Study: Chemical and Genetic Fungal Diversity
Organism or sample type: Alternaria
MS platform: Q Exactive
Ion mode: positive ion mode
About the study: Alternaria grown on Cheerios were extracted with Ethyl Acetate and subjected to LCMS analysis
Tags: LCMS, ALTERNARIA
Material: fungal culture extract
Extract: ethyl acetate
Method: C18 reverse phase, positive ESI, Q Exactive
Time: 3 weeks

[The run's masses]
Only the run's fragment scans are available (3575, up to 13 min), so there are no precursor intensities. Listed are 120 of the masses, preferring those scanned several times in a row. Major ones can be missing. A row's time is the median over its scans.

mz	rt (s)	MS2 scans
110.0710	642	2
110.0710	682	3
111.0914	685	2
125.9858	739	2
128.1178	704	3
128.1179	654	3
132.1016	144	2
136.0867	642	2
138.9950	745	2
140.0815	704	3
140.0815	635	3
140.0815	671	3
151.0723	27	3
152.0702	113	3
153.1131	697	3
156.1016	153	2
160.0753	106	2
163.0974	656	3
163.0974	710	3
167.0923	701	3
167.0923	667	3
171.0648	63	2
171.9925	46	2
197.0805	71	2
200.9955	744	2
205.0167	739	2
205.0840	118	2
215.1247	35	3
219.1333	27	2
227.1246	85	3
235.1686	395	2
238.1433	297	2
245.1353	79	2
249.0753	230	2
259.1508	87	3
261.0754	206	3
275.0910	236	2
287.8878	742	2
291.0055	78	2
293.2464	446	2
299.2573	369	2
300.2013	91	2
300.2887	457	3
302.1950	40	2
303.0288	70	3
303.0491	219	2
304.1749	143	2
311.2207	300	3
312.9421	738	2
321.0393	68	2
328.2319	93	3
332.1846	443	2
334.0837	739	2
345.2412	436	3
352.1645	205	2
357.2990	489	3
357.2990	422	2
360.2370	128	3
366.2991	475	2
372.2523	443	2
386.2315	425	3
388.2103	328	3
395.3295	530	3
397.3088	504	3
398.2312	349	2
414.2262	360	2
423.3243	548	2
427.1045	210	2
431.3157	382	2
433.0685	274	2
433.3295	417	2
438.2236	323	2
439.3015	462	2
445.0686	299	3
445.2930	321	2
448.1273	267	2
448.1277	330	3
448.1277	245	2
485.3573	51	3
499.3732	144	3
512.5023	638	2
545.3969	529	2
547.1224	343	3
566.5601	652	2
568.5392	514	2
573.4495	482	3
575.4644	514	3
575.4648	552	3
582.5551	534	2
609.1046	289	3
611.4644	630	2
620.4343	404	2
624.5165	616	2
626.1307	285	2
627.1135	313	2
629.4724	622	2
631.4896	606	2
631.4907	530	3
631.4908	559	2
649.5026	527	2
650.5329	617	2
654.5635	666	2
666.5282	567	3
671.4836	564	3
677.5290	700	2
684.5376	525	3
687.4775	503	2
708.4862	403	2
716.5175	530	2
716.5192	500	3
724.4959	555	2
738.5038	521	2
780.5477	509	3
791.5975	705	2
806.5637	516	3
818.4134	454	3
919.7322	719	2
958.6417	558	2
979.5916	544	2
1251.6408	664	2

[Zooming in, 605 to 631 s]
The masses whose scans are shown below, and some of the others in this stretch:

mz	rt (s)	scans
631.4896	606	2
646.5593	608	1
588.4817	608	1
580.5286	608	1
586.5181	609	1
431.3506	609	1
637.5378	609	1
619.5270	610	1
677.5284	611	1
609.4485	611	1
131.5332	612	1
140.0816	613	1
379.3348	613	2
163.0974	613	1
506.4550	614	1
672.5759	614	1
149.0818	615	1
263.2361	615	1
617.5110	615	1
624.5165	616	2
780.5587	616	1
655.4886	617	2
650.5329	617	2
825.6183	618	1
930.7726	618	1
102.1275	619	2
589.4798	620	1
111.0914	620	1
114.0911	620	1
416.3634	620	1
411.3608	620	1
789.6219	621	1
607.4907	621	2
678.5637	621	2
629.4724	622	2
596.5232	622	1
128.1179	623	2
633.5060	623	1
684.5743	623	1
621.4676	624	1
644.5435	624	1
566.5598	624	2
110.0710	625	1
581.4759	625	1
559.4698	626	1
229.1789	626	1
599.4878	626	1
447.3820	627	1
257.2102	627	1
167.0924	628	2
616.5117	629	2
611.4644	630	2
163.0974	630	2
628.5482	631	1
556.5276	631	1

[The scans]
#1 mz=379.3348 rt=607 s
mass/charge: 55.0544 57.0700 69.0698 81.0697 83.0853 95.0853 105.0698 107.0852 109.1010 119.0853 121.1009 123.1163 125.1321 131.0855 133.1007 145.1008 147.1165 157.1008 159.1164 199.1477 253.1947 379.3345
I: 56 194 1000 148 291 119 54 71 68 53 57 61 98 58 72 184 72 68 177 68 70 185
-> Ion formula C28H43+; adduct and structure open. Likely class: Steroids and steroid derivatives.
Peaks: 55.0544: C4H7+; 57.0700: C4H9+; 69.0698: C5H9+; 81.0697: C6H9+; 83.0853: C6H11+; 95.0853: C7H11+; 105.0698: C8H9+; 107.0852: C8H11+; 109.1010: C8H13+; 119.0853: C9H11+; 123.1163: C9H15+; 125.1321: C9H17+; 131.0855: C10H11+; 133.1007: C10H13+; 145.1008: C11H13+; 147.1165: C11H15+; 157.1008: C12H13+; 159.1164: C12H15+; 199.1477: C15H19+; 253.1947: C19H25+; 379.3345: precursor
Chance of each structure: Ergosterol, CC(C)C(C)C=CC(C)C1CCC2C3=CC=C4CC(O)CCC4(C)C3CCC21C as [M+H-H2O]+ (0.26); CC(C)C(C)C=CC(C)C1CCC2C3C(O)C=C4CC(O)CCC4(C)C3CCC12C as [M+H-2H2O]+ (0.08); CC1=C(C=CC2=CCCC3(C)C2CCC3C(C)C=CC(C)C(C)C)CC(O)CC1 as [M+H-H2O]+ (0.04); ergosta-7,22-diene-3beta,6beta-diol, CC(C)C(C)C=CC(C)C1CCC2C3=CC(O)C4CC(O)CCC4(C)C3CCC21C as [M+H-2H2O]+ (0.03); other (0.59)

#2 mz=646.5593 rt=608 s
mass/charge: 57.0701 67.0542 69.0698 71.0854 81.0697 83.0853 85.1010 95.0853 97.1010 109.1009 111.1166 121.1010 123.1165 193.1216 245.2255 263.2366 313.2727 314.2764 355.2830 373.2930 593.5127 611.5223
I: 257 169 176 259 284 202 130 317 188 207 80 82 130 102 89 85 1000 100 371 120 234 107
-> Tentative composition C37H76NO7+.
Peaks: 57.0701: C4H9+; 67.0542: C5H7+; 69.0698: C5H9+; 71.0854: C5H11+; 81.0697: C6H9+; 83.0853: C6H11+; 85.1010: C6H13+; 95.0853: C7H11+; 97.1010: C7H13+; 109.1009: C8H13+; 111.1166: C8H15+; 123.1165: C9H15+; 193.1216: C12H17O2+; 245.2255: C18H29+; 263.2366: C18H31O+; 313.2727: C19H37O3+; 355.2830: C21H39O4+; 373.2930: C21H41O5+; 593.5127: C37H69O5+; 611.5223: C37H71O6+

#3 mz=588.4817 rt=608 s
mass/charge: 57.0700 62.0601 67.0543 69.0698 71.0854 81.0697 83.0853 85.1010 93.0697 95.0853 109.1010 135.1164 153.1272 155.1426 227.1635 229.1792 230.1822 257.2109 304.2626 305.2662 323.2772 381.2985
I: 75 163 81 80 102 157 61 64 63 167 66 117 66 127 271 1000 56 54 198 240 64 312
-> Tentative composition C33H66NO7+.
Peaks: 57.0700: C4H9+; 67.0543: C5H7+; 69.0698: C5H9+; 71.0854: C5H11+; 81.0697: C6H9+; 83.0853: C6H11+; 85.1010: C6H13+; 93.0697: C7H9+; 95.0853: C7H11+; 109.1010: C8H13+; 135.1164: C10H15+; 153.1272: C10H17O+; 155.1426: C10H19O+; 227.1635: C13H23O3+; 229.1792: C13H25O3+; 257.2109: C15H29O3+; 304.2626: C20H34NO+

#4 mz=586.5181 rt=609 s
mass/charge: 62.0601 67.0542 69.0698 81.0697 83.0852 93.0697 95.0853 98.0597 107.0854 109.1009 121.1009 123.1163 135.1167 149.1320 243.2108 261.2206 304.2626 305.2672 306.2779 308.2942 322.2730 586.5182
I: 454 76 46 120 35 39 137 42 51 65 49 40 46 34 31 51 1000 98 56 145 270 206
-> Tentative composition C38H68NO3+.
Peaks: 62.0601: C2H8NO+; 67.0542: C5H7+; 69.0698: C5H9+; 81.0697: C6H9+; 95.0853: C7H11+; 98.0597: C5H8NO+; 107.0854: C8H11+; 109.1009: C8H13+; 123.1163: C9H15+; 135.1167: C10H15+; 261.2206: C18H29O+; 304.2626: C20H34NO+; 306.2779: C20H36NO+; 308.2942: C20H38NO+; 322.2730: C20H36NO2+; 586.5182: precursor

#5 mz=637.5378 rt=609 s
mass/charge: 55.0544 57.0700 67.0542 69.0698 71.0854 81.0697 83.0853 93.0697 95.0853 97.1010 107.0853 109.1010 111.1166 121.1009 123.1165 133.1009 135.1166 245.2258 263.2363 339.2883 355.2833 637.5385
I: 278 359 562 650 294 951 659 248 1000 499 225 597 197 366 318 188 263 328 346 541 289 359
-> Tentative composition C39H73O6+.
Peaks: 55.0544: C4H7+; 57.0700: C4H9+; 67.0542: C5H7+; 69.0698: C5H9+; 71.0854: C5H11+; 81.0697: C6H9+; 83.0853: C6H11+; 93.0697: C7H9+; 95.0853: C7H11+; 97.1010: C7H13+; 107.0853: C8H11+; 109.1010: C8H13+; 111.1166: C8H15+; 123.1165: C9H15+; 133.1009: C10H13+; 135.1166: C10H15+; 245.2258: C18H29+; 263.2363: C18H31O+; 339.2883: C21H39O3+; 355.2833: C21H39O4+; 637.5385: precursor

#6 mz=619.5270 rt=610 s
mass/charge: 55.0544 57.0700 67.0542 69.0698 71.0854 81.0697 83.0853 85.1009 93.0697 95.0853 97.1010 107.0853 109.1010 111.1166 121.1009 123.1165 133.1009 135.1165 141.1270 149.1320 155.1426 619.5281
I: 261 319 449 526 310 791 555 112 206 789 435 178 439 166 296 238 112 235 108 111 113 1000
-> Tentative composition C39H71O5+.
Peaks: 55.0544: C4H7+; 57.0700: C4H9+; 67.0542: C5H7+; 69.0698: C5H9+; 71.0854: C5H11+; 81.0697: C6H9+; 83.0853: C6H11+; 85.1009: C6H13+; 93.0697: C7H9+; 95.0853: C7H11+; 97.1010: C7H13+; 107.0853: C8H11+; 109.1010: C8H13+; 111.1166: C8H15+; 123.1165: C9H15+; 133.1009: C10H13+; 135.1165: C10H15+; 141.1270: C9H17O+; 149.1320: C11H17+; 155.1426: C10H19O+; 619.5281: precursor

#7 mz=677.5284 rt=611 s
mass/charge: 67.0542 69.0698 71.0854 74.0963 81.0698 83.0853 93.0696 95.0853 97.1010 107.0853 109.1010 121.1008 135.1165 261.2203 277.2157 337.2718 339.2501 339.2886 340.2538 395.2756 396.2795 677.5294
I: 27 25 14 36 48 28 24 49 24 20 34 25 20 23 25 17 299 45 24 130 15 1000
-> Tentative composition C39H74NaO7+. This scan alone may not settle the call.
Peaks: 67.0542: C5H7+; 69.0698: C5H9+; 71.0854: C5H11+; 81.0698: C6H9+; 83.0853: C6H11+; 93.0696: C7H9+; 95.0853: C7H11+; 97.1010: C7H13+; 107.0853: C8H11+; 109.1010: C8H13+; 135.1165: C10H15+; 261.2203: C18H29O+; 277.2157: C18H29O2+; 337.2718: C21H37O3+; 339.2501: C18H36NaO4+; 339.2886: C21H39O3+; 395.2756: C21H40NaO5+; 677.5294: precursor

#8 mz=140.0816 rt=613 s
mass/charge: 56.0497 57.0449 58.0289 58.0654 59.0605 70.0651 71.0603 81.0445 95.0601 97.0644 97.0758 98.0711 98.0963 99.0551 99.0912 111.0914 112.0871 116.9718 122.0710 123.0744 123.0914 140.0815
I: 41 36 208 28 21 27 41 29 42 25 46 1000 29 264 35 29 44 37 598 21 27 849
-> Ion formula C6H10N3O+; adduct and structure open.
Peaks: 56.0497: C3H6N+; 58.0289: C2H4NO+; 71.0603: C3H7N2+; 95.0601: C5H7N2+; 97.0758: C5H9N2+; 98.0711: C4H8N3+; 99.0551: C4H7N2O+; 112.0871: C5H10N3+; 122.0710: C6H8N3+; 140.0815: precursor

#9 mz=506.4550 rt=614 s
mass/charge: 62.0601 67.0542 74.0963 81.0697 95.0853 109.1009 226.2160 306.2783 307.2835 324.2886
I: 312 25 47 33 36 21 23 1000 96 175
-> Ion formula C32H60NO3+; adduct and structure open.
Peaks: 62.0601: C2H8NO+; 74.0963: C4H12N+; 306.2783: C20H36NO+; 324.2886: C20H38NO2+

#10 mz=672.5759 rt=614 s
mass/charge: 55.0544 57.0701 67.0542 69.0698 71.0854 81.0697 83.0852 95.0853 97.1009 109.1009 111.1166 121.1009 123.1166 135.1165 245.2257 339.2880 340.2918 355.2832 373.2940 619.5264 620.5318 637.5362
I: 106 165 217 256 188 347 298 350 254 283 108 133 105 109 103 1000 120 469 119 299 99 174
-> Tentative composition C39H78NO7+.
Peaks: 55.0544: C4H7+; 57.0701: C4H9+; 67.0542: C5H7+; 69.0698: C5H9+; 71.0854: C5H11+; 81.0697: C6H9+; 83.0852: C6H11+; 95.0853: C7H11+; 97.1009: C7H13+; 109.1009: C8H13+; 111.1166: C8H15+; 123.1166: C9H15+; 135.1165: C10H15+; 245.2257: C18H29+; 339.2880: C21H39O3+; 355.2832: C21H39O4+; 373.2940: C21H41O5+; 619.5264: C39H71O5+

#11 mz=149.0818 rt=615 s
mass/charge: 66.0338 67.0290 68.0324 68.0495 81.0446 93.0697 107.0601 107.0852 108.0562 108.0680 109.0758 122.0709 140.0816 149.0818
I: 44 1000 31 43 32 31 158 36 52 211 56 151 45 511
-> Ion formula C7H9N4+; adduct and structure open.
Peaks: 66.0338: C4H4N+; 67.0290: C3H3N2+; 68.0495: C4H6N+; 107.0601: C6H7N2+; 108.0562: C5H6N3+; 108.0680: C6H8N2+•; 109.0758: C6H9N2+; 122.0709: C6H8N3+; 149.0818: precursor

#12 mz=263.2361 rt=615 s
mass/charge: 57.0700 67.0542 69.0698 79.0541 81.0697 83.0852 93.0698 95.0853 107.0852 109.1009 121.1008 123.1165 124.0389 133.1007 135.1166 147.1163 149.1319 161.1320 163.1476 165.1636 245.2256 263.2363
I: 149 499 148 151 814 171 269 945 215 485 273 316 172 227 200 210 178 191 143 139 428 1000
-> Ion formula C18H31O+; adduct and structure open. Likely class: Fatty Acyls.
Peaks: 57.0700: C4H9+; 67.0542: C5H7+; 69.0698: C5H9+; 79.0541: C6H7+; 81.0697: C6H9+; 83.0852: C6H11+; 93.0698: C7H9+; 95.0853: C7H11+; 107.0852: C8H11+; 109.1009: C8H13+; 123.1165: C9H15+; 133.1007: C10H13+; 135.1166: C10H15+; 147.1163: C11H15+; 149.1319: C11H17+; 161.1320: C12H17+; 163.1476: C12H19+; 165.1636: C12H21+; 245.2256: C18H29+; 263.2363: precursor

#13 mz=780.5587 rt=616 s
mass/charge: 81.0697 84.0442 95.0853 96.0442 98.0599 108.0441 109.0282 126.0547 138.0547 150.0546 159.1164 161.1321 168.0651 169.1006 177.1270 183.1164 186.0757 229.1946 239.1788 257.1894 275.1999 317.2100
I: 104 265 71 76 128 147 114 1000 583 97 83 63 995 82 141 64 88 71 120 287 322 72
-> Fragments with one fitting formula: 169.1006 C13H13+, 168.0651 C8H10NO3+, 161.1321 C12H17+, 159.1164 C12H15+, 138.0547 C7H8NO2+, 126.0547 C6H8NO2+, 109.0282 C6H5O2+, 108.0441 C6H6NO+, 98.0599 C5H8NO+, 96.0442 C5H6NO+, 95.0853 C7H11+, 84.0442 C4H6NO+, 81.0697 C6H9+. No formula scored well. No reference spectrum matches.

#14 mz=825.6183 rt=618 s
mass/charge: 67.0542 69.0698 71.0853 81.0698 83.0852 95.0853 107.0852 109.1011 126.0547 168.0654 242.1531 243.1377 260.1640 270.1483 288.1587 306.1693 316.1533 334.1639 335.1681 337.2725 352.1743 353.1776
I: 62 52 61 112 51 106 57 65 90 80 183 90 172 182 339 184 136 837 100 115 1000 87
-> Fragments with one fitting formula: 168.0654 C8H10NO3+, 126.0547 C6H8NO2+, 109.1011 C8H13+, 107.0852 C8H11+, 95.0853 C7H11+, 83.0852 C6H11+, 81.0698 C6H9+, 71.0853 C5H11+, 69.0698 C5H9+, 67.0542 C5H7+. No formula scored well. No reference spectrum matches.

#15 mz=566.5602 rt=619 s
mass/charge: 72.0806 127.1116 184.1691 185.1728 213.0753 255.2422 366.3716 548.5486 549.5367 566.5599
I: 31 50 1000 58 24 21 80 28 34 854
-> C35H72N3O2+; most likely C35H71N3O2 as [M+H]+. No structure assigned. Likely class: Fatty Acyls.
Peaks: 127.1116: C8H15O+; 184.1691: C11H22NO+; 366.3716: C24H48NO+; 566.5599: precursor
Chance of each structure for C35H71N3O2 [M+H]+: CCCCCCCCCCCCCCCCCCCC(=O)NCCCCNCCCNC(=O)CCCCCCC (in silico) (0.14); other (0.86)

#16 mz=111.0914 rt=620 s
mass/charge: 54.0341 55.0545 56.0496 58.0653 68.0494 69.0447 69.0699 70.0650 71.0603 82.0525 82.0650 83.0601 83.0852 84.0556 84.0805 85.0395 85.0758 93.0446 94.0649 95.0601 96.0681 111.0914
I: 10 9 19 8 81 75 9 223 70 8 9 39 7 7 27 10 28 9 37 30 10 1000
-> Ion formula C6H11N2+; adduct and structure open.
Peaks: 54.0341: C3H4N+; 55.0545: C4H7+; 56.0496: C3H6N+; 68.0494: C4H6N+; 69.0447: C3H5N2+; 69.0699: C5H9+; 70.0650: C4H8N+; 71.0603: C3H7N2+; 82.0650: C5H8N+; 83.0601: C4H7N2+; 84.0805: C5H10N+; 85.0758: C4H9N2+; 94.0649: C6H8N+; 95.0601: C5H7N2+; 111.0914: precursor

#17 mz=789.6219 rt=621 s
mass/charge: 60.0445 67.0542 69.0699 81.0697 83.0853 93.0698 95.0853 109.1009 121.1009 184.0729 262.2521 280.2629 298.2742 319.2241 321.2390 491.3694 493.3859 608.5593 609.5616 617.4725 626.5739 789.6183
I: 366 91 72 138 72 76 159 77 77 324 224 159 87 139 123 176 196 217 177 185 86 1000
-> Fragments with one fitting formula: 109.1009 C8H13+, 95.0853 C7H11+, 93.0698 C7H9+, 83.0853 C6H11+, 81.0697 C6H9+, 69.0699 C5H9+, 67.0542 C5H7+, 60.0445 C2H6NO+. No formula scored well. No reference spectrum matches.

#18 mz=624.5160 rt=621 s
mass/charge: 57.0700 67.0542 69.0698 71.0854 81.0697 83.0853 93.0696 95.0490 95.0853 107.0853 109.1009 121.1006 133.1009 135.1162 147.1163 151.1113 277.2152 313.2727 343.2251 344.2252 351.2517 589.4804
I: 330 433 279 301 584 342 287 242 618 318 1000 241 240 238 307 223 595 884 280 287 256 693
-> Tentative composition C37H70NO6+.
Peaks: 57.0700: C4H9+; 67.0542: C5H7+; 69.0698: C5H9+; 71.0854: C5H11+; 81.0697: C6H9+; 83.0853: C6H11+; 93.0696: C7H9+; 95.0490: C6H7O+; 95.0853: C7H11+; 107.0853: C8H11+; 109.1009: C8H13+; 133.1009: C10H13+; 135.1162: C10H15+; 147.1163: C11H15+; 151.1113: C10H15O+; 277.2152: C18H29O2+; 313.2727: C19H37O3+; 343.2251: C22H31O3+; 351.2517: C21H35O4+; 589.4804: C37H65O5+

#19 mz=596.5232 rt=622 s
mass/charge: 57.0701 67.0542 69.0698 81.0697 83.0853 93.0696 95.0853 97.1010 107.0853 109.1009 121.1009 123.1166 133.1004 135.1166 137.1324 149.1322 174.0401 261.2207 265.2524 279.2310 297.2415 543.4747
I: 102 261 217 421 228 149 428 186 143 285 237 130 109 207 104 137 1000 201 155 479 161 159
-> Ion formula C36H70NO5+; adduct and structure open. Likely class: Fatty Acyls.
Peaks: 57.0701: C4H9+; 67.0542: C5H7+; 69.0698: C5H9+; 81.0697: C6H9+; 83.0853: C6H11+; 93.0696: C7H9+; 95.0853: C7H11+; 97.1010: C7H13+; 107.0853: C8H11+; 109.1009: C8H13+; 123.1166: C9H15+; 133.1004: C10H13+; 135.1166: C10H15+; 137.1324: C10H17+; 149.1322: C11H17+; 174.0401: C6H8NO5+; 261.2207: C18H29O+; 265.2524: C18H33O+; 279.2310: C18H31O2+; 297.2415: C18H33O3+; 543.4747: C36H63O3+

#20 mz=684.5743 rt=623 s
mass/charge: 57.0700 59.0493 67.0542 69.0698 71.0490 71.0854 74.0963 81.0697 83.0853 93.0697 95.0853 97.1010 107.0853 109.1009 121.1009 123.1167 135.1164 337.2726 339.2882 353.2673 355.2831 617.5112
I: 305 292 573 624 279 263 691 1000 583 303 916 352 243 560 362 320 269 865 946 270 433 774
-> Ion formula C40H78NO7+; adduct and structure open.
Peaks: 57.0700: C4H9+; 59.0493: C3H7O+; 67.0542: C5H7+; 69.0698: C5H9+; 71.0490: C4H7O+; 71.0854: C5H11+; 81.0697: C6H9+; 83.0853: C6H11+; 93.0697: C7H9+; 95.0853: C7H11+; 97.1010: C7H13+; 107.0853: C8H11+; 109.1009: C8H13+; 123.1167: C9H15+; 135.1164: C10H15+; 337.2726: C21H37O3+; 339.2882: C21H39O3+; 353.2673: C21H37O4+; 355.2831: C21H39O4+; 617.5112: C39H69O5+

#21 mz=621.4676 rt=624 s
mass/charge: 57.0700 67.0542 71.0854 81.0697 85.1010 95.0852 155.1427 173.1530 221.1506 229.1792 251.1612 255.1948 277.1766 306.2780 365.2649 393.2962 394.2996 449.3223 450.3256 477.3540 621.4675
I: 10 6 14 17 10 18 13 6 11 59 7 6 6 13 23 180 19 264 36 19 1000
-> Fragments with one fitting formula: 95.0852 C7H11+, 81.0697 C6H9+, 71.0854 C5H11+. Tentative formulas, best first: C35H66NaO7+ 0.15. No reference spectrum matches.

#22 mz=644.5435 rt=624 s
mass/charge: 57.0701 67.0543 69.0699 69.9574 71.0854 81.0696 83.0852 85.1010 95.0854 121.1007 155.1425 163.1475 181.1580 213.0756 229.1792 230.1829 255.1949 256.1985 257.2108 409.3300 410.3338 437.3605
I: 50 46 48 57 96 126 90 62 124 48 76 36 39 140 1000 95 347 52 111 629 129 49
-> Fragments with one fitting formula: 155.1425 C10H19O+, 95.0854 C7H11+, 85.1010 C6H13+, 83.0852 C6H11+, 81.0696 C6H9+, 71.0854 C5H11+. No formula scored well. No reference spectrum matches.

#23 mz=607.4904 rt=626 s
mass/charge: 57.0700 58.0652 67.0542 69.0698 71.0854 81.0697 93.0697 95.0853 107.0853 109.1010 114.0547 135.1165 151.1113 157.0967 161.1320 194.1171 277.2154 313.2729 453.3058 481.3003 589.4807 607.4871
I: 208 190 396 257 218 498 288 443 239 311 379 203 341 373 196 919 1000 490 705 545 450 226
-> Tentative composition C37H67O6+.
Peaks: 57.0700: C4H9+; 67.0542: C5H7+; 69.0698: C5H9+; 71.0854: C5H11+; 81.0697: C6H9+; 93.0697: C7H9+; 95.0853: C7H11+; 107.0853: C8H11+; 109.1010: C8H13+; 135.1165: C10H15+; 151.1113: C10H15O+; 161.1320: C12H17+; 277.2154: C18H29O2+; 313.2729: C19H37O3+; 589.4807: C37H65O5+; 607.4871: precursor

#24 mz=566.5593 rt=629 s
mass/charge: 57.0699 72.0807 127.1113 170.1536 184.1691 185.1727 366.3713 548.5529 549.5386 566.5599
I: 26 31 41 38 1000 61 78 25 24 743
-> C35H72N3O2+; most likely C35H71N3O2 as [M+H]+. No structure assigned. Likely class: Fatty Acyls.
Peaks: 127.1113: C8H15O+; 184.1691: C11H22NO+; 366.3713: C24H48NO+; 566.5599: precursor
Chance of each structure for C35H71N3O2 [M+H]+: CCCCCCCCCCCCCCCCCCCC(=O)NCCCCNCCCNC(=O)CCCCCCC (in silico) (0.14); other (0.86)

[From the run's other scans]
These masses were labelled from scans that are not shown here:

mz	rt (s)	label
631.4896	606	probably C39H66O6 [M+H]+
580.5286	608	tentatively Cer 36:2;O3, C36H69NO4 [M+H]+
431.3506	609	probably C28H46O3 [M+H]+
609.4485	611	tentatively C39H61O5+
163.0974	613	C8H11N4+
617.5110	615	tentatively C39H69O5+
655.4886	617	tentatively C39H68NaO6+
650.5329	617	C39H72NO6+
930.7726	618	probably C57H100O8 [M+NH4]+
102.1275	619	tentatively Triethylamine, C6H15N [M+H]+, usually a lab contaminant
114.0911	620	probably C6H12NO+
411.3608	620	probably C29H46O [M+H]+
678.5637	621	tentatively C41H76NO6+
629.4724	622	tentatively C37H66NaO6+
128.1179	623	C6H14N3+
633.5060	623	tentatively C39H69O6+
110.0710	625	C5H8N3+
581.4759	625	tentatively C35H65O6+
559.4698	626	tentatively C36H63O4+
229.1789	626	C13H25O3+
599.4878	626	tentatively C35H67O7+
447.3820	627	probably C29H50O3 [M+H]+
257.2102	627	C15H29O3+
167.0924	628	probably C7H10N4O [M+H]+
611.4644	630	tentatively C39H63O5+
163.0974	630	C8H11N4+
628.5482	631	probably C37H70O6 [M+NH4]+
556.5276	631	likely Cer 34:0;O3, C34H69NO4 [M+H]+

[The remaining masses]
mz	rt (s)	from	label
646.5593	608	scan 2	tentatively C37H76NO7+
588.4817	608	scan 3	tentatively C33H66NO7+
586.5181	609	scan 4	tentatively C38H68NO3+
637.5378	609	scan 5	tentatively C39H73O6+
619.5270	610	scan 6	tentatively C39H71O5+
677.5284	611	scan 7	tentatively C39H74NaO7+
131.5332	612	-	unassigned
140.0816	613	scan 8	C6H10N3O+
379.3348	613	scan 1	C28H43+
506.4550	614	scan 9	C32H60NO3+
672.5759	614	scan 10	tentatively C39H78NO7+
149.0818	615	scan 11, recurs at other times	C7H9N4+ (perhaps background, or a peak's tail)
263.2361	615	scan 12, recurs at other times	C18H31O+ (perhaps background, or a peak's tail)
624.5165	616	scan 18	tentatively C37H70NO6+
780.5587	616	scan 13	unassigned
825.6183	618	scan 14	unassigned
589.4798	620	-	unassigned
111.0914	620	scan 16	C6H11N2+
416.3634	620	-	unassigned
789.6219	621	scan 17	unassigned
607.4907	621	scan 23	tentatively C37H67O6+
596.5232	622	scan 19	C36H70NO5+
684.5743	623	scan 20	C40H78NO7+
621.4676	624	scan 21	unassigned
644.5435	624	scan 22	unassigned
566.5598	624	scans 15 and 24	probably C35H71N3O2 [M+H]+
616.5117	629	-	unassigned